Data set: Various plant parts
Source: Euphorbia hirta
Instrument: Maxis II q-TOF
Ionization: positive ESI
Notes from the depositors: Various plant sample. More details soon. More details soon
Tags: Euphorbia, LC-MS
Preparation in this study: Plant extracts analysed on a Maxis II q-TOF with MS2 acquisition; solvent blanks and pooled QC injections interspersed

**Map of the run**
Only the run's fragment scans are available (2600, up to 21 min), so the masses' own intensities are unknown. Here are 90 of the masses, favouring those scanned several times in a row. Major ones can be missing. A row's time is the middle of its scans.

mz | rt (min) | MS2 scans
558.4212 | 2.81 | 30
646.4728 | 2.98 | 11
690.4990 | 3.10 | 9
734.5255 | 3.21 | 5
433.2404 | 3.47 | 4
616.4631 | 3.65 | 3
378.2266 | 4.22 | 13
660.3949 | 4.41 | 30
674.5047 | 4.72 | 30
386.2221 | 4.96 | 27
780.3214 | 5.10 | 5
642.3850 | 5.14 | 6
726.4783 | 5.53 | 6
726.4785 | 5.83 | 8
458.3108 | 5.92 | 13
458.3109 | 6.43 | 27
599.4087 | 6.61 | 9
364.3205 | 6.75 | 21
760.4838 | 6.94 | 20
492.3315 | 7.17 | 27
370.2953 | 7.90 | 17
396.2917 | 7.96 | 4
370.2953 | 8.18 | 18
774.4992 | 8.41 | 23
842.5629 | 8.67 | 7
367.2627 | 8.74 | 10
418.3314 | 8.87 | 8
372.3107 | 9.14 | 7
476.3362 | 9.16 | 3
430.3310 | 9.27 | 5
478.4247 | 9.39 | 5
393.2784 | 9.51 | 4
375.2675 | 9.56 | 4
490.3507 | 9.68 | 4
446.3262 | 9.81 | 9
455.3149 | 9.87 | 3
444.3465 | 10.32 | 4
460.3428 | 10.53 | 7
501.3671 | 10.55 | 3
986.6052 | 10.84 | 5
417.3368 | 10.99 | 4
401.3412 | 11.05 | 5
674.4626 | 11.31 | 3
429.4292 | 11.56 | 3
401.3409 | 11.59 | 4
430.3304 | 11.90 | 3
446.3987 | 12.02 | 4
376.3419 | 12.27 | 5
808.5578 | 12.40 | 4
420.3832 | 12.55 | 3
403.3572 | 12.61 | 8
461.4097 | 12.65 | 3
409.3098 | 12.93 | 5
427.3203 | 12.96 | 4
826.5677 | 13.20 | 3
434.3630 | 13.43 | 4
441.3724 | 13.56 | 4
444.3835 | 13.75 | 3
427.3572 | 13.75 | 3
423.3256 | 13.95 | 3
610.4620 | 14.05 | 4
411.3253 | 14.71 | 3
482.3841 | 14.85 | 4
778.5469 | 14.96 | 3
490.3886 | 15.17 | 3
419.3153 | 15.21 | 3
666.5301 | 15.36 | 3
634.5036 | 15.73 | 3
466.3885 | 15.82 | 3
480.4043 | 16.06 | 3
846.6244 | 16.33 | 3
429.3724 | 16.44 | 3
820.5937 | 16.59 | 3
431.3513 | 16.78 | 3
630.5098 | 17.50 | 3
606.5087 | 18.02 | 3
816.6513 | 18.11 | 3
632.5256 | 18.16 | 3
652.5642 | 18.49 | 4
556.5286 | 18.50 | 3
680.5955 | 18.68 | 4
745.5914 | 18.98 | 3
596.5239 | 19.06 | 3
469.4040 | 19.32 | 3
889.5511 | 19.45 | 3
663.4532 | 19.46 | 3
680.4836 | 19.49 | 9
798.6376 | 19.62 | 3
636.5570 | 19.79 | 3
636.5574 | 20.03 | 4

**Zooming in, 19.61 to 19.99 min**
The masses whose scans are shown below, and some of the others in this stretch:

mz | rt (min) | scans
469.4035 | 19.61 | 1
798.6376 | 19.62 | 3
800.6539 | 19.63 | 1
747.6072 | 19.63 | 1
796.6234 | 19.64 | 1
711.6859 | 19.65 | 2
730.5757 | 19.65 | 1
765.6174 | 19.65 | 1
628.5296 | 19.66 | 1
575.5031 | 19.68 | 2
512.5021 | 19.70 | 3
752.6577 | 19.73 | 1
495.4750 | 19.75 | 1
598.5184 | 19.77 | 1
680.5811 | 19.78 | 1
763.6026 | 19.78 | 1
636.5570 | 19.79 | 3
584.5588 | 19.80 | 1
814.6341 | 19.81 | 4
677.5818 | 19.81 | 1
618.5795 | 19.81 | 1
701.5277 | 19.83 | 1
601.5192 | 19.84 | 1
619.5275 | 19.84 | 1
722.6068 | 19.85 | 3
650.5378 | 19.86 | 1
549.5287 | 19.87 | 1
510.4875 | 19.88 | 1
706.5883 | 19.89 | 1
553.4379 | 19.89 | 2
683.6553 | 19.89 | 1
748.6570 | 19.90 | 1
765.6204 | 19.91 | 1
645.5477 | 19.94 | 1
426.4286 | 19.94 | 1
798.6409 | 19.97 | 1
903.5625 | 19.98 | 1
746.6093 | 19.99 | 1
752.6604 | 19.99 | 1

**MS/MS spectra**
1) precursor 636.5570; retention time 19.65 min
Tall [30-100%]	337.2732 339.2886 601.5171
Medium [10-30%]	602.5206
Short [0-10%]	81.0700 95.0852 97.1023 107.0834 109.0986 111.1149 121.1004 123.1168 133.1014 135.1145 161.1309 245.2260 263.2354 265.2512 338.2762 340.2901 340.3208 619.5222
Level 3: DG 18:1_18:2 | C39H70O5 | [M+NH4]+.
Assigned peaks: 601.5171 C39H69O4+; 339.2886 C21H39O3+; 337.2732 C21H37O3+; 263.2354 C18H31O+; 245.2260 C18H29+; 95.0852 C7H11+

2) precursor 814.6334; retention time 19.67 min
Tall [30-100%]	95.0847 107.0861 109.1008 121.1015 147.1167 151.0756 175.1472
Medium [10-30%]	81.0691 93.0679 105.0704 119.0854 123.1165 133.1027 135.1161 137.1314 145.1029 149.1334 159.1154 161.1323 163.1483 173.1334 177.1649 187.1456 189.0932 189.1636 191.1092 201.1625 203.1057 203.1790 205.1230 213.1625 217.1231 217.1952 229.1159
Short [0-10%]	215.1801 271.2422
Low-mass fragments fit 163.1483 C12H19+, 151.0756 C9H11O2+, 147.1167 C11H15+, 119.0854 C9H11+, 109.1008 C8H13+, 95.0847 C7H11+, 81.0691 C6H9+. No formula scored well. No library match.

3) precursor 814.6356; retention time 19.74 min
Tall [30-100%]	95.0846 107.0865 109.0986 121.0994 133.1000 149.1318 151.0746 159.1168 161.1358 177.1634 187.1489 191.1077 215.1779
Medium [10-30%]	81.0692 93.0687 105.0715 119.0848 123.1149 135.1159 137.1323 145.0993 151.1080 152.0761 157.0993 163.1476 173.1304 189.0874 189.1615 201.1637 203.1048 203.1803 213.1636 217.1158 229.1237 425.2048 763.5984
Low-mass fragments fit 163.1476 C12H19+, 159.1168 C12H15+, 137.1323 C10H17+, 119.0848 C9H11+, 95.0846 C7H11+, 81.0692 C6H9+. No formula scored well. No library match.

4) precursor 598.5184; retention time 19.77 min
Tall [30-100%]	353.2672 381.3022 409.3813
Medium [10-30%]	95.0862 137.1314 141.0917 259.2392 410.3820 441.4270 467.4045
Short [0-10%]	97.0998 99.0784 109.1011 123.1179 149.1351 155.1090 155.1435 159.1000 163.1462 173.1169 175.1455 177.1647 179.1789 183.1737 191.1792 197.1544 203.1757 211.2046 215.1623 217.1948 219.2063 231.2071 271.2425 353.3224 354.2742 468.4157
Composition C39H68NO3+; not identified further. This scan alone may not settle the call. Estimated probability 0.93.
Assigned peaks: 409.3813 C30H49+; 381.3022 C26H39NO+•; 271.2425 C20H31+; 211.2046 C14H27O+; 191.1792 C14H23+; 179.1789 C13H23+; 173.1169 C9H17O3+; 155.1435 C10H19O+; 137.1314 C10H17+; 109.1011 C8H13+; 95.0862 C7H11+

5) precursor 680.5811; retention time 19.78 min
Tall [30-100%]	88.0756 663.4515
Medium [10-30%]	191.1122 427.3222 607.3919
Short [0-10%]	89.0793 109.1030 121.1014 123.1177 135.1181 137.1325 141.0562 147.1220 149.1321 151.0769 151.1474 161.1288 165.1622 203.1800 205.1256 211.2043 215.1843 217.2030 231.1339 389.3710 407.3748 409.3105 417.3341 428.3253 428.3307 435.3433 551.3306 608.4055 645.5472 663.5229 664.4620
Ion formula probably C41H78NO6+. Estimated probability 0.74.
Assigned peaks: 137.1325 C10H17+

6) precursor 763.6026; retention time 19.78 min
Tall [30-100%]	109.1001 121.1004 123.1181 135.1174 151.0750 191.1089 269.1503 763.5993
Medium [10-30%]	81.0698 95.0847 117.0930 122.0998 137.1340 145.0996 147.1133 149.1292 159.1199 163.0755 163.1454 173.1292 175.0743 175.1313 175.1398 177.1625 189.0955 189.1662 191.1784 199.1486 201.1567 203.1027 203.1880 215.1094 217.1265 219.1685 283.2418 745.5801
Low-mass fragments fit 95.0847 C7H11+, 81.0698 C6H9+. No formula scored well. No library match.

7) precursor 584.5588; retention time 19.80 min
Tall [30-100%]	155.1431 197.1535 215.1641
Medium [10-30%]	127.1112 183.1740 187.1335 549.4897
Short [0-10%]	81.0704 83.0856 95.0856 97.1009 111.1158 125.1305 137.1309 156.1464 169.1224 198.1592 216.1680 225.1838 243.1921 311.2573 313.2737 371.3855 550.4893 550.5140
Low-mass fragments fit 155.1431 C10H19O+, 127.1112 C8H15O+. Ranked ion formulas (unconfirmed): C36H74NO4+ 0.36. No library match.

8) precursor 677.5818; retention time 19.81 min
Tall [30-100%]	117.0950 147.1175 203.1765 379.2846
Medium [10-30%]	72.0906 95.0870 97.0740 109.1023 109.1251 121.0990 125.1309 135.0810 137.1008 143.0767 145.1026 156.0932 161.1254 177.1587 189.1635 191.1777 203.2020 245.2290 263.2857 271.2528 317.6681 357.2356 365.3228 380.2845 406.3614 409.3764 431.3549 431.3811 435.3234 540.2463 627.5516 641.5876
Ion formula probably C41H77N2O5+. This ion alone may not settle the call.

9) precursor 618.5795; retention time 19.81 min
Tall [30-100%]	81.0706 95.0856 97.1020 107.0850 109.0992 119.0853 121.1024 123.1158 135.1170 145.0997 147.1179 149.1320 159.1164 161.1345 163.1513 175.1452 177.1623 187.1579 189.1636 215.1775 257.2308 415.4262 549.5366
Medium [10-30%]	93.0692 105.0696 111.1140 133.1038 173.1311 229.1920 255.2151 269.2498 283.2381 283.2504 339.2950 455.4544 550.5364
Low-mass fragments fit 159.1164 C12H15+, 119.0853 C9H11+, 107.0850 C8H11+, 105.0696 C8H9+, 95.0856 C7H11+, 93.0692 C7H9+. No formula scored well. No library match.

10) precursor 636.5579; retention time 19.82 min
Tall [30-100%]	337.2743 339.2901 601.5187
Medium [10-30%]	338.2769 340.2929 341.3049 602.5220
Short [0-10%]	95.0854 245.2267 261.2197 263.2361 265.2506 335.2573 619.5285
Composition C39H74NO5+; not identified further. Estimated probability 1.00.
Assigned peaks: 619.5285 C39H71O5+; 601.5187 C39H69O4+; 341.3049 C21H41O3+; 339.2901 C24H37N+•; 337.2743 C21H37O3+; 335.2573 C21H35O3+; 263.2361 C18H31O+; 261.2197 C18H29O+

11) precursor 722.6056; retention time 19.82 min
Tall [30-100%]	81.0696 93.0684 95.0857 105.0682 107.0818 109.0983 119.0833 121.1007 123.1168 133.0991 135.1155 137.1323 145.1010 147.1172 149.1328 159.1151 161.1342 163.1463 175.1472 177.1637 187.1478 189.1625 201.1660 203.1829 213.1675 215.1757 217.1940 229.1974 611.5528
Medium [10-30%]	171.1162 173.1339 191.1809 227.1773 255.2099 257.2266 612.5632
Low-mass fragments fit 171.1162 C13H15+, 147.1172 C11H15+, 145.1010 C11H13+, 137.1323 C10H17+, 107.0818 C3H11N2O2+, 95.0857 C7H11+, 81.0696 C6H9+. No formula scored well. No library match.

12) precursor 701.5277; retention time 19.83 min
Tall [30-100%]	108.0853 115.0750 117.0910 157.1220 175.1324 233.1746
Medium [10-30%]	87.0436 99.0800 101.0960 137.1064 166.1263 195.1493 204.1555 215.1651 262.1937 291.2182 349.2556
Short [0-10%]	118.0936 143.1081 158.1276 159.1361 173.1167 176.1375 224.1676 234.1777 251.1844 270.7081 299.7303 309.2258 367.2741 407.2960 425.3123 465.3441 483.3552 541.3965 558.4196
Low-mass fragments fit 173.1167 C9H17O3+, 157.1220 C9H17O2+, 137.1064 C8H13N2+, 117.0910 C6H13O2+, 115.0750 C6H11O2+, 101.0960 C6H13O+, 99.0800 C6H11O+, 87.0436 C4H7O2+. No formula scored well. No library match.

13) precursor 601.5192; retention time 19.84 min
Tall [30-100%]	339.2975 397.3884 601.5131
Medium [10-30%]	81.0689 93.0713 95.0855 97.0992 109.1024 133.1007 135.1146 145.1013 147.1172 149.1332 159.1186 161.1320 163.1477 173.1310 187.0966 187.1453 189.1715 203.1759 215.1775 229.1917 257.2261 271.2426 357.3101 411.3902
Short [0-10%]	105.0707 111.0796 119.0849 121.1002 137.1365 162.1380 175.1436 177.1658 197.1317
Low-mass fragments fit 163.1477 C12H19+, 147.1172 C11H15+, 145.1013 C11H13+, 119.0849 C9H11+, 95.0855 C7H11+. No formula scored well. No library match.

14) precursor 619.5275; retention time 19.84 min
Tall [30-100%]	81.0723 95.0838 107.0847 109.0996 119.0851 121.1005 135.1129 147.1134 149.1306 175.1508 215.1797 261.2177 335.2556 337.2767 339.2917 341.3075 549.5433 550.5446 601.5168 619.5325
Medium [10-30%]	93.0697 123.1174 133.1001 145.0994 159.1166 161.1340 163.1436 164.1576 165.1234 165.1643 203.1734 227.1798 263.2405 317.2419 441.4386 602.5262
Ion formula probably C39H71O5+.

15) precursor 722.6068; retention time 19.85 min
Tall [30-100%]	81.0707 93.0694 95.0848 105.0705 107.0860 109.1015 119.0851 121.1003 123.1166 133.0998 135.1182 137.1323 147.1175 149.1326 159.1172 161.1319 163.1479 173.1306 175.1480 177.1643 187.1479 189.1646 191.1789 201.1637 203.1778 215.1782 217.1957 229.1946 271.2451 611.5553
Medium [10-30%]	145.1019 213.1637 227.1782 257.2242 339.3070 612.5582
Low-mass fragments fit 163.1479 C12H19+, 137.1323 C10H17+, 119.0851 C9H11+, 109.1015 C8H13+, 95.0848 C7H11+, 93.0694 C7H9+. No formula scored well. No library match.

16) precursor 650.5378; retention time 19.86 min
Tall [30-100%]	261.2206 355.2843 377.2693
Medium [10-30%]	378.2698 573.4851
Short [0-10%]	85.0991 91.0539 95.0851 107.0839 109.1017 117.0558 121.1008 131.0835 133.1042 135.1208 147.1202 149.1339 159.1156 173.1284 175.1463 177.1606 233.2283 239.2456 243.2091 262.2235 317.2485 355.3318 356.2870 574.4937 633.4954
Composition C39H72NO6+; not identified further. Estimated probability 1.00. Class: Glycerolipids.
Assigned peaks: 573.4851 C37H65O4+; 355.2843 C21H39O4+; 261.2206 C18H29O+; 159.1156 C12H15+; 109.1017 C8H13+; 95.0851 C7H11+

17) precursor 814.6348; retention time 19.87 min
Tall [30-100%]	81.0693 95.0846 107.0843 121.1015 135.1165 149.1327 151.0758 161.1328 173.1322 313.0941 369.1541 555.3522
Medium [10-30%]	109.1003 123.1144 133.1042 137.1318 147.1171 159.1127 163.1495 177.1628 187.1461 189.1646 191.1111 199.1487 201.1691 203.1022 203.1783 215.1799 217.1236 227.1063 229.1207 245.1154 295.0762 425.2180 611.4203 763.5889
Low-mass fragments fit 173.1322 C13H17+, 159.1127 C7H15N2O2+, 147.1171 C11H15+, 137.1318 C10H17+, 109.1003 C8H13+, 95.0846 C7H11+, 81.0693 C6H9+. No formula scored well. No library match.

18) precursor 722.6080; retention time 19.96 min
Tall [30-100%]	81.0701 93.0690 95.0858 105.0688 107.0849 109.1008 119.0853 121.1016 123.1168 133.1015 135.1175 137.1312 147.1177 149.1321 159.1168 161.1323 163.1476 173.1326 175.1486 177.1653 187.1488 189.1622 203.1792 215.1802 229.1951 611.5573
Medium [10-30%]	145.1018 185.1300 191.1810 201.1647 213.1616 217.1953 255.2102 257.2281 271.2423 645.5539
Low-mass fragments fit 173.1326 C13H17+, 163.1476 C12H19+, 159.1168 C12H15+, 119.0853 C9H11+, 109.1008 C8H13+, 107.0849 C8H11+, 95.0858 C7H11+, 93.0690 C7H9+, 81.0701 C6H9+. No formula scored well. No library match.

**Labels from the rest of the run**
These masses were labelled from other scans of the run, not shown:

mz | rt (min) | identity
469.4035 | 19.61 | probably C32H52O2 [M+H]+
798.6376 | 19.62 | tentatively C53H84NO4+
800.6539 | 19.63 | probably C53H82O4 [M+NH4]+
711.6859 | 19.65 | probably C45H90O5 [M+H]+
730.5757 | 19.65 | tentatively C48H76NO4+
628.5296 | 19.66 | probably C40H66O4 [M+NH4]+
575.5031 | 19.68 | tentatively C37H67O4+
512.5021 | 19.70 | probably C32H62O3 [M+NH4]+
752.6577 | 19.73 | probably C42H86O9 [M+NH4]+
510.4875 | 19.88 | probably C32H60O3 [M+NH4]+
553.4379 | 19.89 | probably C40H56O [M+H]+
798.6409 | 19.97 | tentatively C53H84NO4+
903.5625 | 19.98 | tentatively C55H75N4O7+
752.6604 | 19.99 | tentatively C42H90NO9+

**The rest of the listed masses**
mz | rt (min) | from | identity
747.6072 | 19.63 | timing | probably [M+H-2H2O]+ of the molecule that gives 800.6539 (C53H82O4)
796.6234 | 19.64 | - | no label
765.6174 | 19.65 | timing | probably [M+H-H2O]+ of the molecule that gives 800.6539 (C53H82O4)
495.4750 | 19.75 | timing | probably [M+H]+ of the molecule that gives 512.5021 (C32H62O3)
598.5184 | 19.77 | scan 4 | probably C39H68NO3+
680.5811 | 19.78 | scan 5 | tentatively C41H78NO6+
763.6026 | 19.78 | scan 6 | no label
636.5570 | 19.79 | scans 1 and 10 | DG 18:1_18:2, C39H70O5 [M+NH4]+
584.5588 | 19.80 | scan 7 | no label
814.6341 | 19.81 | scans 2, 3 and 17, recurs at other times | no label (perhaps background, or a peak's tail)
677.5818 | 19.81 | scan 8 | tentatively C41H77N2O5+
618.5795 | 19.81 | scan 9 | no label
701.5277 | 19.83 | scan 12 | no label
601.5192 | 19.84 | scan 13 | no label
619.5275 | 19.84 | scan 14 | tentatively C39H71O5+
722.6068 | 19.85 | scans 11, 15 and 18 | no label
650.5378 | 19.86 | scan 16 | C39H72NO6+
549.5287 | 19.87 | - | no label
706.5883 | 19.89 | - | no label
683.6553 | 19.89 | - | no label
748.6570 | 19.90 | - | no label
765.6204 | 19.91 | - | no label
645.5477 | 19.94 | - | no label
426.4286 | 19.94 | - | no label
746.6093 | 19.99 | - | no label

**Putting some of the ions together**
- At 19.63 min, 3 masses probably come from one molecule, C53H82O4: 800.6539 [M+NH4]+, 765.6174 [M+H-H2O]+ and 747.6072 [M+H-2H2O]+.
- At 19.70 min, 2 masses probably come from one molecule, C32H62O3: 512.5021 [M+NH4]+ and 495.4750 [M+H]+.